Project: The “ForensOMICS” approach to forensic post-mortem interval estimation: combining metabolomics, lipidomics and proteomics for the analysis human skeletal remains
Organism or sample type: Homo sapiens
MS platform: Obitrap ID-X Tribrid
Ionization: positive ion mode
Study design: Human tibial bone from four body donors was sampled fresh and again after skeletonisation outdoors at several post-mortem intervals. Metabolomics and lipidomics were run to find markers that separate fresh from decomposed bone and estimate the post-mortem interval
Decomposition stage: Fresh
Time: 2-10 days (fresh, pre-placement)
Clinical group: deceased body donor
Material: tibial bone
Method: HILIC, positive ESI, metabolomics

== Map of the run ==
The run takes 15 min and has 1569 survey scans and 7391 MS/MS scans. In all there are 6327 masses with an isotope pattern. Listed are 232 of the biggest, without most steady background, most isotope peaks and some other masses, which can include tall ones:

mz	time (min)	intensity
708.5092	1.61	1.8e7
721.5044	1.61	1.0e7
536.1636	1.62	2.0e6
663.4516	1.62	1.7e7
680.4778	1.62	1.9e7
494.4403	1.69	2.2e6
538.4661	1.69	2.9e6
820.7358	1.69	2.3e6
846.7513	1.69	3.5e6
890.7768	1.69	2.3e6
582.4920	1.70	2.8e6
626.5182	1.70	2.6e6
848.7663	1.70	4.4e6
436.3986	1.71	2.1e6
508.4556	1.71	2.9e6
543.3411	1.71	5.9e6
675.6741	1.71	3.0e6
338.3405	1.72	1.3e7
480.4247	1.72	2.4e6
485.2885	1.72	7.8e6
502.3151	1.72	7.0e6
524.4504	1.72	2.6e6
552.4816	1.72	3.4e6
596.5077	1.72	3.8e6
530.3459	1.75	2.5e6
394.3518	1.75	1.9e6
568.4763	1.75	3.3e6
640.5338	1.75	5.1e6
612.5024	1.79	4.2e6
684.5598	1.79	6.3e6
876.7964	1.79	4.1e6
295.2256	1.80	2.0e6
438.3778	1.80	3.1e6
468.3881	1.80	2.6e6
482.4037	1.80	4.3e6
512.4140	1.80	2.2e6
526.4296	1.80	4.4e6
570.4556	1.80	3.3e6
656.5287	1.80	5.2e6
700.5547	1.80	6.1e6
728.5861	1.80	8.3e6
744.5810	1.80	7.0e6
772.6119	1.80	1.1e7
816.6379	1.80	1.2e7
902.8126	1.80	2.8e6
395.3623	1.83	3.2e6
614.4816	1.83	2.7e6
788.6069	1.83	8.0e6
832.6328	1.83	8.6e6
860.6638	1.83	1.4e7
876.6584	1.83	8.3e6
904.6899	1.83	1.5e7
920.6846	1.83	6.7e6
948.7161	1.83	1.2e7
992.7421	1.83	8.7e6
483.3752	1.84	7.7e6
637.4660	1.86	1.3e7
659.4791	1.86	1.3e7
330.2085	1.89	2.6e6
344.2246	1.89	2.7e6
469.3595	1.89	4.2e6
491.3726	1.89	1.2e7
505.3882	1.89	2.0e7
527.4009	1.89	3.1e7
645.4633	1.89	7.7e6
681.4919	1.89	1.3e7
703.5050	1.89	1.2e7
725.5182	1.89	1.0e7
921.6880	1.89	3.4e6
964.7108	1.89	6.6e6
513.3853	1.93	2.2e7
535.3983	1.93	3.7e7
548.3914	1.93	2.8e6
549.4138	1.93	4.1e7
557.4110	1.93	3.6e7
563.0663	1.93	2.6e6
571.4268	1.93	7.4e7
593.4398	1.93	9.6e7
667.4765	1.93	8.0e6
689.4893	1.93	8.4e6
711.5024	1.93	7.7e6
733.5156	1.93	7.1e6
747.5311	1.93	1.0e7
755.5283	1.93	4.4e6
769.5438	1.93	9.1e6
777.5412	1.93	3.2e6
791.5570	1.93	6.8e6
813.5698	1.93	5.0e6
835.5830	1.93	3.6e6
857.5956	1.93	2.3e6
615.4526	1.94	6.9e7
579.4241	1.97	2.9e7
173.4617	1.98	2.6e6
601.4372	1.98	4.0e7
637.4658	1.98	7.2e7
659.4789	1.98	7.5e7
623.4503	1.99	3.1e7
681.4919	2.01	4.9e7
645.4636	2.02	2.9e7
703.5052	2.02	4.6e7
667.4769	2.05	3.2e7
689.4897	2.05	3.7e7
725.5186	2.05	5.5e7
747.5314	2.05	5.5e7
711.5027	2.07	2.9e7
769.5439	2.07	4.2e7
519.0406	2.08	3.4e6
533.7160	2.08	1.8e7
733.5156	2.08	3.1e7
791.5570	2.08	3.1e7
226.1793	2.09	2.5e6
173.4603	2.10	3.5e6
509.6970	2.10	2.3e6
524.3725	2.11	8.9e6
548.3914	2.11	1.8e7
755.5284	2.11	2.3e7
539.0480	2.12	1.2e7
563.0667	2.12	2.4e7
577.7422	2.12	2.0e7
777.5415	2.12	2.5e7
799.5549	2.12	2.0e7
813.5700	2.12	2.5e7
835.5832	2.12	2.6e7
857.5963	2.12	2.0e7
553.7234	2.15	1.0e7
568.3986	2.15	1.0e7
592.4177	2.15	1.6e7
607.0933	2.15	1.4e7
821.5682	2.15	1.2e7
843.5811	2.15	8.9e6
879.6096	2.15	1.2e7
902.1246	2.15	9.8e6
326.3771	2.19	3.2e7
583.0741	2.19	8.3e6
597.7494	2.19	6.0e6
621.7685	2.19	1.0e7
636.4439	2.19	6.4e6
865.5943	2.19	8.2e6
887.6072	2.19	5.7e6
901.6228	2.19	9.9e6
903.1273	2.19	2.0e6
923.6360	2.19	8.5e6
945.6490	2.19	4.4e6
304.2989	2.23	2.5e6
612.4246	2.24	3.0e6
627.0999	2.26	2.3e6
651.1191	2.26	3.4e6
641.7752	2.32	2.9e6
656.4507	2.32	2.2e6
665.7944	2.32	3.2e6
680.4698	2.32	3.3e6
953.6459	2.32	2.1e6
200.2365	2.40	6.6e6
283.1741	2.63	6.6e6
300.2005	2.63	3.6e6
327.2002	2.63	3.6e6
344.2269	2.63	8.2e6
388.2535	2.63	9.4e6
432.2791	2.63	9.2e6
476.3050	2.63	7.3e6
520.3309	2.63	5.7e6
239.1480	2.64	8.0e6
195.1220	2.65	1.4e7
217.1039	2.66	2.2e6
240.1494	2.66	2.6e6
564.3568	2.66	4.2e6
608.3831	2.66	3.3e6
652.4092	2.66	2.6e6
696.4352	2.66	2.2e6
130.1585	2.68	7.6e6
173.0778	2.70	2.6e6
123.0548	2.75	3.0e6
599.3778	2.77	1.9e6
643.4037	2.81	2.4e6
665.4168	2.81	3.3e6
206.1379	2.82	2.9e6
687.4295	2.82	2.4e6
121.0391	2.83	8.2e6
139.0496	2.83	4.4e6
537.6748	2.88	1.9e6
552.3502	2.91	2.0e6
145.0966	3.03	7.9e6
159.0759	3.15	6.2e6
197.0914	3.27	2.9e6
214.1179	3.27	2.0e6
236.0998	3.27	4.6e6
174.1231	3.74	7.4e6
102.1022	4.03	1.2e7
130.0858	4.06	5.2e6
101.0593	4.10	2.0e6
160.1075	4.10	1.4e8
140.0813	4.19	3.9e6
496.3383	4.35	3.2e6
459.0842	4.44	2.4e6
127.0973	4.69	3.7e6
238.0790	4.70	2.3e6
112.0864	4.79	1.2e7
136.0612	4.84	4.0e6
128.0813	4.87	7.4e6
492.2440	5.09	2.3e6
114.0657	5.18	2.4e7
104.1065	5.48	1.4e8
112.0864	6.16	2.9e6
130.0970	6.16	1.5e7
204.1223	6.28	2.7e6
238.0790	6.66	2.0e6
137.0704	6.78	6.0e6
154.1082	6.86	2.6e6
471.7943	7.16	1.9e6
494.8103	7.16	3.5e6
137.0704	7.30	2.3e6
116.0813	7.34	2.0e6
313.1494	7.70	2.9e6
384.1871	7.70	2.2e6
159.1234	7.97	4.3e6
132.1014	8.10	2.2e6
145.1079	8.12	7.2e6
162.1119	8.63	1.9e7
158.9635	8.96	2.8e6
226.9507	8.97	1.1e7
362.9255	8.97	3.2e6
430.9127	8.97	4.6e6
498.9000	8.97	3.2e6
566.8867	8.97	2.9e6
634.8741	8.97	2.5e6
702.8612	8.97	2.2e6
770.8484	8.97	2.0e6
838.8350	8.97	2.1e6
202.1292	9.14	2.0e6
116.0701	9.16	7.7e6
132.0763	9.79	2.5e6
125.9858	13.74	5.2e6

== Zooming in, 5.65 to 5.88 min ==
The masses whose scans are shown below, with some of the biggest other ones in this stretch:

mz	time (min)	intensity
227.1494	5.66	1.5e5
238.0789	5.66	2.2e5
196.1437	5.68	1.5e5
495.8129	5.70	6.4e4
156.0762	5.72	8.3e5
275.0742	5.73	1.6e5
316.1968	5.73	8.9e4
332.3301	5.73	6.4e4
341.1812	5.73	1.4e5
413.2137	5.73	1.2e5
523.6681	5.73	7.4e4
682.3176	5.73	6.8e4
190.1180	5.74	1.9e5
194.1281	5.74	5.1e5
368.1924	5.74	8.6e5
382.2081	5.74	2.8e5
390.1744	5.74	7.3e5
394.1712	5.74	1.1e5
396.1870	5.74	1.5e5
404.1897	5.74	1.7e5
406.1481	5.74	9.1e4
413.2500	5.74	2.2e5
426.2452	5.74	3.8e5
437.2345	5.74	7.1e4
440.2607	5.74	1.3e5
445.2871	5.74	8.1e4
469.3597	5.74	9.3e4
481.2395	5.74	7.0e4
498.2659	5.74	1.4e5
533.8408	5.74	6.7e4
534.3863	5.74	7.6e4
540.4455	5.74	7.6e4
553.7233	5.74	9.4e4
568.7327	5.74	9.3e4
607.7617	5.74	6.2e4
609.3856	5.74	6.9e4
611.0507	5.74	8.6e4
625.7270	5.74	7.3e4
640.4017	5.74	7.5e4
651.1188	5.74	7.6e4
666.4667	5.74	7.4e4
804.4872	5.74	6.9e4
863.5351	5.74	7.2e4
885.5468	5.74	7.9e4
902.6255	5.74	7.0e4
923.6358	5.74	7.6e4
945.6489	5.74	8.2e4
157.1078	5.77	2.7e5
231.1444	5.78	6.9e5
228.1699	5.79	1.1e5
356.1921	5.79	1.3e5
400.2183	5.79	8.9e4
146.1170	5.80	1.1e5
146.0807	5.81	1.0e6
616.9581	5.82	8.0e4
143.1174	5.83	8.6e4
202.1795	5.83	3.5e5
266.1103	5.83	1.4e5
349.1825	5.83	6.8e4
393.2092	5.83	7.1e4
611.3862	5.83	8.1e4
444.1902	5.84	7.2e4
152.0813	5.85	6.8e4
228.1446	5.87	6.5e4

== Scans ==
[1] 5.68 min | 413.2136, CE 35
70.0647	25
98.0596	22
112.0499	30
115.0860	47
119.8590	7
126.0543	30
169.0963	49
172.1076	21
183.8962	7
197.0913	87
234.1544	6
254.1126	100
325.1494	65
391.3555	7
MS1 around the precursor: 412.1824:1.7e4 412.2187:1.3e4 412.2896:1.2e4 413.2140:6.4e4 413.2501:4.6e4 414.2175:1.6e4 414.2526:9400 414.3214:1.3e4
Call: Best ion formula, uncertain: C17H29N6O6+. Estimated probability 0.50.
Fragment ions: 70.0647: C4H8N+; 98.0596: C5H8NO+; 112.0499: C4H6N3O+; 115.0860: C5H11N2O+; 126.0543: C6H8NO2+; 169.0963: C8H13N2O2+; 172.1076: C7H14N3O2+; 197.0913: C9H13N2O3+; 234.1544: C8H20N5O3+; 254.1126: C11H16N3O4+; 325.1494: C14H21N4O5+ loss of C3H8N2O
Chance of each structure for C17H28N6O6 [M+H]+: CC(NC(=O)C(C)NC(=O)CNC(=O)C(C)NC(=O)C1CCCN1C=O)C(N)=O (in silico), p=0.20; something else, p=0.80

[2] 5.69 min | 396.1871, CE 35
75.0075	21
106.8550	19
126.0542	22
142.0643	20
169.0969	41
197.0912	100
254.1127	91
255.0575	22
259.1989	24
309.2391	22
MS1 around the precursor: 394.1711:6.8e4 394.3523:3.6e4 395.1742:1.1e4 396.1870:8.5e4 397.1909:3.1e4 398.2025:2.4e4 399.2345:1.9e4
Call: No annotation.

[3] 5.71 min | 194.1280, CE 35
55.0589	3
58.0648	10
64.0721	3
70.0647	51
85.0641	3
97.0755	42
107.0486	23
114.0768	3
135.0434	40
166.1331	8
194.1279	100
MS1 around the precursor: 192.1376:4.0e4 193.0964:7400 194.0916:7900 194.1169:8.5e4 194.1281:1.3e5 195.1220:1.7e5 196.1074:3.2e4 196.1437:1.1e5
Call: The ion is C10H16N3O+. Estimated probability 0.95.
Fragment ions: 58.0648: C3H8N+; 70.0647: C4H8N+; 85.0641: C5H9O+; 97.0755: C5H9N2+ loss of C5H7NO; 107.0486: C7H7O+ loss of C3H9N3; 166.1331: C9H16N3+ loss of CO; 194.1279: precursor

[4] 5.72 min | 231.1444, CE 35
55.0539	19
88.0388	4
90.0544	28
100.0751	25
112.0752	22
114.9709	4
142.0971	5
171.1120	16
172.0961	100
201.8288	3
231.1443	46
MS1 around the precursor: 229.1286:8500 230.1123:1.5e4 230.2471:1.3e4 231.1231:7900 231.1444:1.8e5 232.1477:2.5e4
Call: Ion C9H19N4O3+, likely [M+H]+ of C9H18N4O3; structure open. Estimated probability 0.99. Likely class: Carboxylic acids and derivatives.
Fragment ions: 55.0539: C4H7+; 90.0544: C3H8NO2+; 100.0751: C5H10NO+; 112.0752: C6H10NO+; 142.0971: C6H12N3O+ loss of C3H7NO2; 171.1120: C8H15N2O2+ loss of CH4N2O; 172.0961: C8H14NO3+ loss of CH5N3; 231.1443: precursor
Chance of each structure for C9H18N4O3 [M+H]+: COC(=O)CNC(=O)CCCCN=C(N)N (in silico), p=0.09; NC(N)=NCCCCC(=O)NCCC(=O)O (in silico), p=0.08; something else, p=0.83

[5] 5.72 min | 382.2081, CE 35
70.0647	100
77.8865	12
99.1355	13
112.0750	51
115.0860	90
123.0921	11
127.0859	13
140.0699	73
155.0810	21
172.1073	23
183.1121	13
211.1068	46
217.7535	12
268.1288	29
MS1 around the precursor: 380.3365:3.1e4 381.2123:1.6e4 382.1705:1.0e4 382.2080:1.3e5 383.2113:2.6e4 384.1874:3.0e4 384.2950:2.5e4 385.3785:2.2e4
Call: Ion C17H28N5O5+, likely [M+H]+ of C17H27N5O5; structure open. Estimated probability 0.95. Likely class: Polypeptides.
Fragment ions: 70.0647: C4H8N+; 112.0750: C6H10NO+; 115.0860: C5H11N2O+; 127.0859: C6H11N2O+; 140.0699: C7H10NO2+; 155.0810: C7H11N2O2+; 172.1073: C7H14N3O2+; 183.1121: C9H15N2O2+; 211.1068: C10H15N2O3+; 268.1288: C14H20O5+•
Chance of each structure for C17H27N5O5 [M+H]+: CC(=O)N1CCCC1C(=O)NC(C)C(=O)NCC(=O)N1CCCC1C(N)=O (in silico), p=0.19; something else, p=0.81

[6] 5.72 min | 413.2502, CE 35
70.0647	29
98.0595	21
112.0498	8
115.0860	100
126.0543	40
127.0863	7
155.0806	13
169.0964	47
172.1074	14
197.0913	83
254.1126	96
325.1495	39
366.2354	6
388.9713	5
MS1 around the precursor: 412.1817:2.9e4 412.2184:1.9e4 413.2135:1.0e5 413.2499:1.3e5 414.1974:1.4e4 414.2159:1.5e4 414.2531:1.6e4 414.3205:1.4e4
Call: No confident match or formula.

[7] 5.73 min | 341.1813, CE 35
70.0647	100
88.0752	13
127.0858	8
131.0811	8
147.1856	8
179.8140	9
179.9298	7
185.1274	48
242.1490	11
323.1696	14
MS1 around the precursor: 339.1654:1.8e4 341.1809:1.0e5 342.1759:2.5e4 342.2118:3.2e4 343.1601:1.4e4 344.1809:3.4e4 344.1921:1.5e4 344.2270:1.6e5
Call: Candidate ion formulas, none certain: C15H25N4O5+ 0.53. Top candidate: [M+H]+ of C15H24N4O5. Assuming C15H25N4O5+: fragments: 323.1696 C15H23N4O4+, 242.1490 C11H20N3O3+, 185.1274 C9H17N2O2+, 131.0811 C5H11N2O2+, 127.0858 C6H11N2O+, 88.0752 C4H10NO+, 70.0647 C4H8N+. Precursor loses H2O to 323.1696.

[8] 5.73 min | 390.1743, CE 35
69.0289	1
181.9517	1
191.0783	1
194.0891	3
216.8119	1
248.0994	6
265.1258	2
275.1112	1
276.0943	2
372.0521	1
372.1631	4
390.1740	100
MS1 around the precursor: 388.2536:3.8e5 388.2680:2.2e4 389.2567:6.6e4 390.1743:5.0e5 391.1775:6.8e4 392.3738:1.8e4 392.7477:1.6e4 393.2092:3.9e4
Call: Ion C16H25N5NaO5+, likely [M+Na]+ of C16H25N5O5; structure open. Another ion of the same compound would help confirm this. Estimated probability 0.73.
Fragment ions: 191.0783: C8H12N2NaO2+; 194.0891: C7H13N3NaO2+; 248.0994: C10H15N3NaO3+; 265.1258: C10H18N4NaO3+; 275.1112: C13H18NNaO4+•; 276.0943: C11H15N3NaO4+; 372.1631: C16H23N5NaO4+ loss of H2O; 390.1740: precursor

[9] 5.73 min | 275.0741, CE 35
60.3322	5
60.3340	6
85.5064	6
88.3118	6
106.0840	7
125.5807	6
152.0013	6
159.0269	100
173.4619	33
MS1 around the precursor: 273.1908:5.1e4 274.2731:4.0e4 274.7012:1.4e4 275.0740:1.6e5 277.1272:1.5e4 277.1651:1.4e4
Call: [M+Na]+ of C10H12N4O4; a weak lead is Deoxyinosine, O=c1[nH]cnc2c1ncn2C1CC(O)C(CO)O1 or something close to it. Estimated probability 0.52.
Fragment ions: 159.0269: C5H4N4NaO+
Chance of each structure for C10H12N4O4 [M+Na]+: Deoxyinosine, O=c1[nH]cnc2c1ncn2C1CC(O)C(CO)O1, p=0.48; something else, p=0.52

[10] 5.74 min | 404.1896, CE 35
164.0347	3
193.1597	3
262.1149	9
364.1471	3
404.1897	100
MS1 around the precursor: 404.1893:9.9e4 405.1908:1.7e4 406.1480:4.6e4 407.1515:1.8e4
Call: Elutes with scan 5, and together they fit one molecule, C17H27N5O5, as [M+H]+ there and [M+Na]+ here. The ion is then C17H27N5NaO5+.

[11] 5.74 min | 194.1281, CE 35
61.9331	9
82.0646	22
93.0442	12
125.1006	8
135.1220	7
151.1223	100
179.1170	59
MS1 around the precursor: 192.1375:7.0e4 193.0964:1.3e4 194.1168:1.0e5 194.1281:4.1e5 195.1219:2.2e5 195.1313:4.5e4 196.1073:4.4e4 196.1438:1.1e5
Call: The ion is C10H16N3O+. Estimated probability 0.92.
Fragment ions: 82.0646: C5H8N+; 93.0442: C5H5N2+; 151.1223: C9H15N2+ loss of HNCO

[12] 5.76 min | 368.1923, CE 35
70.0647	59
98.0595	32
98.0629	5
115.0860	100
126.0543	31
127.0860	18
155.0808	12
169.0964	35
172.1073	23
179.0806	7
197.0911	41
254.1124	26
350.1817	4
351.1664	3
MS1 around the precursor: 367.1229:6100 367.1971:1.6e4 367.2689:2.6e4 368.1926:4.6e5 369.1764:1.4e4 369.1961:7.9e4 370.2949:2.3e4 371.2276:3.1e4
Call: Elutes with scan 8, and together they fit one molecule, C16H25N5O5, as [M+Na]+ there and [M+H]+ here. That would make the ion C16H26N5O5+.
Fragment ions: 70.0647: C4H8N+; 98.0595: C5H8NO+; 115.0860: C5H11N2O+; 126.0543: C6H8NO2+; 127.0860: C6H11N2O+; 155.0808: C7H11N2O2+; 169.0964: C8H13N2O2+; 172.1073: C7H14N3O2+; 179.0806: C9H11N2O2+; 197.0911: C9H13N2O3+; 254.1124: C11H16N3O4+
Chance of each structure for C16H25N5O5 [M+H]+: CC(NC(=O)C1CCCN1C=O)C(=O)NCC(=O)N1CCCC1C(N)=O (in silico), p=0.20; something else, p=0.80

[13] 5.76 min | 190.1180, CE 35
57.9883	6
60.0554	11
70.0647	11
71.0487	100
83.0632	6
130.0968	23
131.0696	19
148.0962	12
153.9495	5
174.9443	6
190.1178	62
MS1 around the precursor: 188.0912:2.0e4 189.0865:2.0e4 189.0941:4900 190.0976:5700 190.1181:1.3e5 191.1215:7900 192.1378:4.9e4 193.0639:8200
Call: Ion C7H16N3O3+, likely [M+H]+ of C7H15N3O3; structure open. Estimated probability 0.98.
Fragment ions: 70.0647: C4H8N+; 71.0487: C4H7O+; 130.0968: C5H12N3O+ loss of C2H4O2; 131.0696: C6H11O3+ loss of CH5N3; 148.0962: C6H14NO3+ loss of CH2N2; 190.1178: precursor
Chance of each structure for C7H15N3O3 [M+H]+: COC(=O)C(O)CCCNC(=N)N (in silico), p=0.15; CC(=O)OC(CO)CCNC(=N)N (in silico), p=0.03; something else, p=0.82

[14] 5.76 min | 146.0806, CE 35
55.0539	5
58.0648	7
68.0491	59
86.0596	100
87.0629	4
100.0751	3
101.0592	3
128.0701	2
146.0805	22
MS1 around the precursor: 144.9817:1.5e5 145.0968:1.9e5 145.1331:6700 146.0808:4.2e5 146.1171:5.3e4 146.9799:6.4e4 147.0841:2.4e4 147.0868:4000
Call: Ion C6H12NO3+, likely [M+H]+ of C6H11NO3; structure open. Estimated probability 0.99.
Fragment ions: 55.0539: C4H7+ loss of C2H5NO3; 58.0648: C3H8N+ loss of C3H4O3; 68.0491: C4H6N+ loss of C2H6O3; 86.0596: C4H8NO+ loss of C2H4O2; 146.0805: precursor
Chance of each structure for C6H11NO3 [M+H]+: COC(=O)C1CC(O)CN1, p=0.43; something else, p=0.57

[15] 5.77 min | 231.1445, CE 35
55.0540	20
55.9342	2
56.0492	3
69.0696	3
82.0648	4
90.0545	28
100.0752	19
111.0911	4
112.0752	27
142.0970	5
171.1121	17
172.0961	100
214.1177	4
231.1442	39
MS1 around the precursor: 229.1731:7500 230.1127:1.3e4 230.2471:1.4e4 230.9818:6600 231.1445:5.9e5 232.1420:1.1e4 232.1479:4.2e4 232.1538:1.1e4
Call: Ion C9H19N4O3+, likely [M+H]+ of C9H18N4O3; structure open. Estimated probability 0.99. Likely class: Carboxylic acids and derivatives.
Fragment ions: 55.0540: C4H7+; 82.0648: C5H8N+; 90.0545: C3H8NO2+; 100.0752: C5H10NO+; 112.0752: C6H10NO+; 142.0970: C6H12N3O+ loss of C3H7NO2; 171.1121: C8H15N2O2+ loss of CH4N2O; 172.0961: C8H14NO3+ loss of CH5N3; 214.1177: C9H16N3O3+ loss of NH3; 231.1442: precursor
Chance of each structure for C9H18N4O3 [M+H]+: COC(=O)CNC(=O)CCCCN=C(N)N (in silico), p=0.09; NC(N)=NCCCCC(=O)NCCC(=O)O (in silico), p=0.08; something else, p=0.83

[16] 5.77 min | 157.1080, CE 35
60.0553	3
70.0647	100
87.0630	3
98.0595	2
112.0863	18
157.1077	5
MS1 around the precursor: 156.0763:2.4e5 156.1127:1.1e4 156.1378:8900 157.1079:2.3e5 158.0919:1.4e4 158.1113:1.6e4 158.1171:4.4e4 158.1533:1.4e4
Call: The ion is C6H13N4O+. Estimated probability 1.00. Likely class: Carboxylic acids and derivatives.
Fragment ions: 70.0647: C4H8N+ loss of C2H5N3O; 112.0863: C5H10N3+ loss of CH3NO; 157.1077: precursor

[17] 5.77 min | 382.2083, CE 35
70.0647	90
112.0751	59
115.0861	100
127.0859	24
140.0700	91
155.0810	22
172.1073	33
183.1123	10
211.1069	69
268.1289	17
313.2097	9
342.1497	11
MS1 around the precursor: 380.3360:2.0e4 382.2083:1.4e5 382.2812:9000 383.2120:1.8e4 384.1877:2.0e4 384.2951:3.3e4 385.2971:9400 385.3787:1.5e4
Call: Ion C17H28N5O5+, likely [M+H]+ of C17H27N5O5; structure open. Estimated probability 0.96. Likely class: Polypeptides.
Fragment ions: 70.0647: C4H8N+; 112.0751: C6H10NO+; 115.0861: C5H11N2O+; 127.0859: C6H11N2O+; 140.0700: C7H10NO2+; 155.0810: C7H11N2O2+; 172.1073: C7H14N3O2+; 183.1123: C9H15N2O2+; 211.1069: C10H15N2O3+; 268.1289: C14H20O5+•
Chance of each structure for C17H27N5O5 [M+H]+: CC(=O)N1CCCC1C(=O)NC(C)C(=O)NCC(=O)N1CCCC1C(N)=O (in silico), p=0.19; something else, p=0.81

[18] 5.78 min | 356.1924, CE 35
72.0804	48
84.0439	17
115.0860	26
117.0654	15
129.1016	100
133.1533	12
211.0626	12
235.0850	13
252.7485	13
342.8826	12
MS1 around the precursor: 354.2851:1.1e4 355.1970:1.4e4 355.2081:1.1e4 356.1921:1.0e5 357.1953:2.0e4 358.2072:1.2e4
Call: Best ion formula, uncertain: C15H26N5O5+. A better scan would help confirm this. Estimated probability 0.76.
Fragment ions: 72.0804: C4H10N+; 84.0439: C4H6NO+; 115.0860: C5H11N2O+; 117.0654: C4H9N2O2+; 129.1016: C6H13N2O+; 211.0626: C13H9NO2+•

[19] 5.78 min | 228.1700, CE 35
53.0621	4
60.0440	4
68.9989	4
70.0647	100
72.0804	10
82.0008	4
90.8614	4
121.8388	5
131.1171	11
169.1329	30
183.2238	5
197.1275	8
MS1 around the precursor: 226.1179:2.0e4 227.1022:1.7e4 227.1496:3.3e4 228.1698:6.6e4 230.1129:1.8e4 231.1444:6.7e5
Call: Ion C11H22N3O2+, likely [M+H]+ of C11H21N3O2; structure open. Estimated probability 0.84. Likely class: Carboxylic acids and derivatives.
Fragment ions: 60.0440: C2H6NO+; 70.0647: C4H8N+; 72.0804: C4H10N+; 131.1171: C6H15N2O+ loss of C5H7NO; 169.1329: C9H17N2O+ loss of C2H5NO; 197.1275: C10H17N2O2+ loss of CH5N
Chance of each structure for C11H21N3O2 [M+H]+: CNC(=O)C(NC(=O)C1CCCN1)C(C)C (in silico), p=0.15; something else, p=0.85

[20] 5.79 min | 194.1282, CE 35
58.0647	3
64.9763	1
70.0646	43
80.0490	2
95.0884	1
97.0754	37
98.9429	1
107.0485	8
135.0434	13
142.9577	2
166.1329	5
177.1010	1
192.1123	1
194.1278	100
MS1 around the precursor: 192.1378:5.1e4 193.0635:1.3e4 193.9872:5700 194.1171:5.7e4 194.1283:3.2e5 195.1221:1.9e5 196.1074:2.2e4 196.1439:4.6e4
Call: The ion is C10H16N3O+. Estimated probability 0.95.
Fragment ions: 58.0647: C3H8N+; 70.0646: C4H8N+; 80.0490: C5H6N+; 97.0754: C5H9N2+ loss of C5H7NO; 107.0485: C7H7O+ loss of C3H9N3; 166.1329: C9H16N3+ loss of CO; 194.1278: precursor

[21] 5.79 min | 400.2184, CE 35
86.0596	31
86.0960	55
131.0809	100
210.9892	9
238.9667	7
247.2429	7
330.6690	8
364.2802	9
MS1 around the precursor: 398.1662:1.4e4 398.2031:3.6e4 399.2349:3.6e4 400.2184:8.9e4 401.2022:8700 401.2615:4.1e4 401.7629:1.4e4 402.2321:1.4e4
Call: Unknown.

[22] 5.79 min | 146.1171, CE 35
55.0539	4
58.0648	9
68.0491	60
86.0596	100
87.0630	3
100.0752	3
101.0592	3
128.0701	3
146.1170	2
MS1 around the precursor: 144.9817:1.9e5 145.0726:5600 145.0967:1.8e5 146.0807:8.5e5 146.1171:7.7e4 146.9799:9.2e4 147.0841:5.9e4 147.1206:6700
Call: The ion is C7H16NO2+. Estimated probability 1.00.
Fragment ions: 55.0539: C4H7+ loss of C3H9NO2; 58.0648: C3H8N+ loss of C4H8O2; 68.0491: C4H6N+; 86.0596: C4H8NO+ loss of C3H8O; 146.1170: precursor

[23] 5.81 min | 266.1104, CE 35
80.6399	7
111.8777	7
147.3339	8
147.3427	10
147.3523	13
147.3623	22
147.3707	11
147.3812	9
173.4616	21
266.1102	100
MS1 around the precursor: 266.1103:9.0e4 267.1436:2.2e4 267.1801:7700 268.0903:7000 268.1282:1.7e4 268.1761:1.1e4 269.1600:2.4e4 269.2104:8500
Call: Best ion formula, uncertain: C10H17N3NaO4+. Another ion of the same compound would help confirm this.

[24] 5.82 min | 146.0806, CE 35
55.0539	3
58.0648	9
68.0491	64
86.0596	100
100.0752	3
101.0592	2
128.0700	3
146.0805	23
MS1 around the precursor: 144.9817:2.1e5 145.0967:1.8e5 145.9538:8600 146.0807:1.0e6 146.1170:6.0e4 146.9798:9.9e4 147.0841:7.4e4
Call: Ion C6H12NO3+, likely [M+H]+ of C6H11NO3; structure open. Estimated probability 0.99.
Fragment ions: 58.0648: C3H8N+ loss of C3H4O3; 68.0491: C4H6N+ loss of C2H6O3; 86.0596: C4H8NO+ loss of C2H4O2; 146.0805: precursor
Chance of each structure for C6H11NO3 [M+H]+: COC(=O)C1CC(O)CN1, p=0.43; something else, p=0.57

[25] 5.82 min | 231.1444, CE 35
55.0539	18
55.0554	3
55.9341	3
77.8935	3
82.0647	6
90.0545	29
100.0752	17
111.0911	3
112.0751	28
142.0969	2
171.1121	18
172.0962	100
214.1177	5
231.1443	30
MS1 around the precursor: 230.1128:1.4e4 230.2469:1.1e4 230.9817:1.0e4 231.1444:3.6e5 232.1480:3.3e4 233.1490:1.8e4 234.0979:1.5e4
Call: Ion C9H19N4O3+, likely [M+H]+ of C9H18N4O3; structure open. Estimated probability 0.99. Likely class: Carboxylic acids and derivatives.
Fragment ions: 55.0539: C4H7+; 82.0647: C5H8N+; 90.0545: C3H8NO2+; 100.0752: C5H10NO+; 112.0751: C6H10NO+; 171.1121: C8H15N2O2+ loss of CH4N2O; 172.0962: C8H14NO3+ loss of CH5N3; 214.1177: C9H16N3O3+ loss of NH3; 231.1443: precursor
Chance of each structure for C9H18N4O3 [M+H]+: COC(=O)CNC(=O)CCCCN=C(N)N (in silico), p=0.09; NC(N)=NCCCCC(=O)NCCC(=O)O (in silico), p=0.08; something else, p=0.83

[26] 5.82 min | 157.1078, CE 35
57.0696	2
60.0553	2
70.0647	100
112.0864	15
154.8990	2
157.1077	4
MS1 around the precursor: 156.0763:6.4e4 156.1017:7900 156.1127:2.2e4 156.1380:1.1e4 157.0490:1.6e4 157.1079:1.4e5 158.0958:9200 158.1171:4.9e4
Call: The ion is C6H13N4O+. Estimated probability 1.00. Likely class: Carboxylic acids and derivatives.
Fragment ions: 70.0647: C4H8N+ loss of C2H5N3O; 112.0864: C5H10N3+ loss of CH3NO; 157.1077: precursor

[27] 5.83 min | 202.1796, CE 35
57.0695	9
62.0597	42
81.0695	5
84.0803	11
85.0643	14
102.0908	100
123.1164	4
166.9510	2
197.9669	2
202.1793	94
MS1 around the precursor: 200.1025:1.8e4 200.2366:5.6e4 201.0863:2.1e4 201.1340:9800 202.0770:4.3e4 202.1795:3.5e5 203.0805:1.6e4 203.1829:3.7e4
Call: Level 2: 4-Hydroxy-1-(2-hydroxyethyl)-2,2,6,6-tetramethylpiperidine | C11H23NO2 | [M+H]+ | C1C(O)CC(C)(C)N(CCO)C1(C)C.
Fragment ions: 57.0695: C4H9+; 62.0597: C2H8NO+; 81.0695: C6H9+; 84.0803: C5H10N+ tetrahydropyridinium (piperidine type); 85.0643: C5H9O+; 102.0908: C5H12NO+; 123.1164: C9H15+; 202.1793: precursor

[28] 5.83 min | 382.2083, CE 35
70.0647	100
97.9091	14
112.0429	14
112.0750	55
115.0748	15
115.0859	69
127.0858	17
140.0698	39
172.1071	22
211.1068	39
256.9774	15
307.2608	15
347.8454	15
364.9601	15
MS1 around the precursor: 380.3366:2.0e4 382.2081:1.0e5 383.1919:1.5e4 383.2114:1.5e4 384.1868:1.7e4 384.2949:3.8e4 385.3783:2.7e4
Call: Ion C17H28N5O5+, likely [M+H]+ of C17H27N5O5; structure open. Estimated probability 0.93. Likely class: Polypeptides.
Fragment ions: 70.0647: C4H8N+; 112.0750: C6H10NO+; 115.0748: C6H11O2+; 115.0859: C5H11N2O+; 127.0858: C6H11N2O+; 140.0698: C7H10NO2+; 172.1071: C7H14N3O2+; 211.1068: C10H15N2O3+
Chance of each structure for C17H27N5O5 [M+H]+: CC(=O)N1CCCC1C(=O)NC(C)C(=O)NCC(=O)N1CCCC1C(N)=O (in silico), p=0.19; something else, p=0.81

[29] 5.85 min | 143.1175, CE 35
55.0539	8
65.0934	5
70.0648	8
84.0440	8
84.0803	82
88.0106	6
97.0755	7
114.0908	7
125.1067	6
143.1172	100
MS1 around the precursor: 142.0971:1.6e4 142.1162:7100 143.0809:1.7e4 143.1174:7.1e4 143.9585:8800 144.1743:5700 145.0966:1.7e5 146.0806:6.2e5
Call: Ion C7H15N2O+, likely [M+H]+ of C7H14N2O; structure open. Estimated probability 0.93.
Fragment ions: 55.0539: C4H7+ loss of C3H8N2O; 70.0648: C4H8N+ loss of C3H7NO; 84.0440: C4H6NO+ loss of C3H9N; 84.0803: C5H10N+ loss of C2H5NO; 97.0755: C5H9N2+ loss of C2H6O; 114.0908: C6H12NO+ loss of CH3N; 125.1067: C7H13N2+ loss of H2O; 143.1172: precursor

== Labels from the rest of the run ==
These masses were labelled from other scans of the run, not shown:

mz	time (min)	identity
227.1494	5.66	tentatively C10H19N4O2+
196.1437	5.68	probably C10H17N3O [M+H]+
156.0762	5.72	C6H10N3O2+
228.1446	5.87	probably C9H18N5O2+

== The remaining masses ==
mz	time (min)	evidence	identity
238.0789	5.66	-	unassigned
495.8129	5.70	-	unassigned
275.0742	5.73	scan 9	tentatively Deoxyinosine or an isomer, C10H12N4O4 [M+Na]+
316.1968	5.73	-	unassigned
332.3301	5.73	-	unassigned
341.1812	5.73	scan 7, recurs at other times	unassigned (perhaps background, or a peak's tail)
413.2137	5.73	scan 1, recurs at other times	tentatively C17H29N6O6+ (perhaps background, or a peak's tail)
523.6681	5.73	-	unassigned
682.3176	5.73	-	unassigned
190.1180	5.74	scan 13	probably C7H15N3O3 [M+H]+
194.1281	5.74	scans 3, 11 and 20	C10H16N3O+
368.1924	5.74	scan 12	probably C16H25N5O5 [M+H]+
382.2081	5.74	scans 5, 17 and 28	probably C17H27N5O5 [M+H]+
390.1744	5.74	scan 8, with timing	probably [M+Na]+ of the molecule that gives 368.1924 (C16H25N5O5)
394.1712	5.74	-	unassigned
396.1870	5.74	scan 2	unassigned
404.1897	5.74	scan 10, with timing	probably [M+Na]+ of the molecule that gives 382.2081 (C17H27N5O5)
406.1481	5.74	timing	probably [M+K]+ of the molecule that gives 368.1924 (C16H25N5O5)
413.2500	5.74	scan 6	unassigned
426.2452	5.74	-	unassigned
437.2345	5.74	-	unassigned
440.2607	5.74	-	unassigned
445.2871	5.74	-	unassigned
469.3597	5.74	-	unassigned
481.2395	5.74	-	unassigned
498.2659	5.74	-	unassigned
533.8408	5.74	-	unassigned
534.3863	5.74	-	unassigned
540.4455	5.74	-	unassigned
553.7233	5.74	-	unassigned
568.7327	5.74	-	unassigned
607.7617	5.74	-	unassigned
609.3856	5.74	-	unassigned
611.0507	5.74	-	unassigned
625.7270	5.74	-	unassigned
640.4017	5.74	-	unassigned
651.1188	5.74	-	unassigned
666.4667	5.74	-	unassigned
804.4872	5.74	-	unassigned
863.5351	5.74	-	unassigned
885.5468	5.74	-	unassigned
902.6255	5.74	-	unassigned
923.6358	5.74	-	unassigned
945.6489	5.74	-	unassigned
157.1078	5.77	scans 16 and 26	C6H13N4O+
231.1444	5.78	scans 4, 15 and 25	probably C9H18N4O3 [M+H]+
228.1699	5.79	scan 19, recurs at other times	probably C11H21N3O2 [M+H]+ (perhaps background, or a peak's tail)
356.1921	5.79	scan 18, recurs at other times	tentatively C15H26N5O5+ (perhaps background, or a peak's tail)
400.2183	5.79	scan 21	unassigned
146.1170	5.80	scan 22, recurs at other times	C7H16NO2+ (perhaps background, or a peak's tail)
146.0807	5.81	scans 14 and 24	probably C6H11NO3 [M+H]+
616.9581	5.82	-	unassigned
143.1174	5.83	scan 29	probably C7H14N2O [M+H]+
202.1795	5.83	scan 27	putatively 4-Hydroxy-1-(2-hydroxyethyl)-2,2,6,6-tetramethylpiperidine, C11H23NO2 [M+H]+, usually a lab contaminant
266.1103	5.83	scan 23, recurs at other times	tentatively C10H17N3NaO4+ (perhaps background, or a peak's tail)
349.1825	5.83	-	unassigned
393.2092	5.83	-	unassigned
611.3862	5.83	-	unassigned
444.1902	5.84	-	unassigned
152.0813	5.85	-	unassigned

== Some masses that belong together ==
- At 5.74 min, 3 masses probably come from one molecule, C16H25N5O5: 368.1924 [M+H]+, 390.1744 [M+Na]+ and 406.1481 [M+K]+.
- At 5.74 min, 2 masses probably come from one molecule, C17H27N5O5: 382.2081 [M+H]+ and 404.1897 [M+Na]+.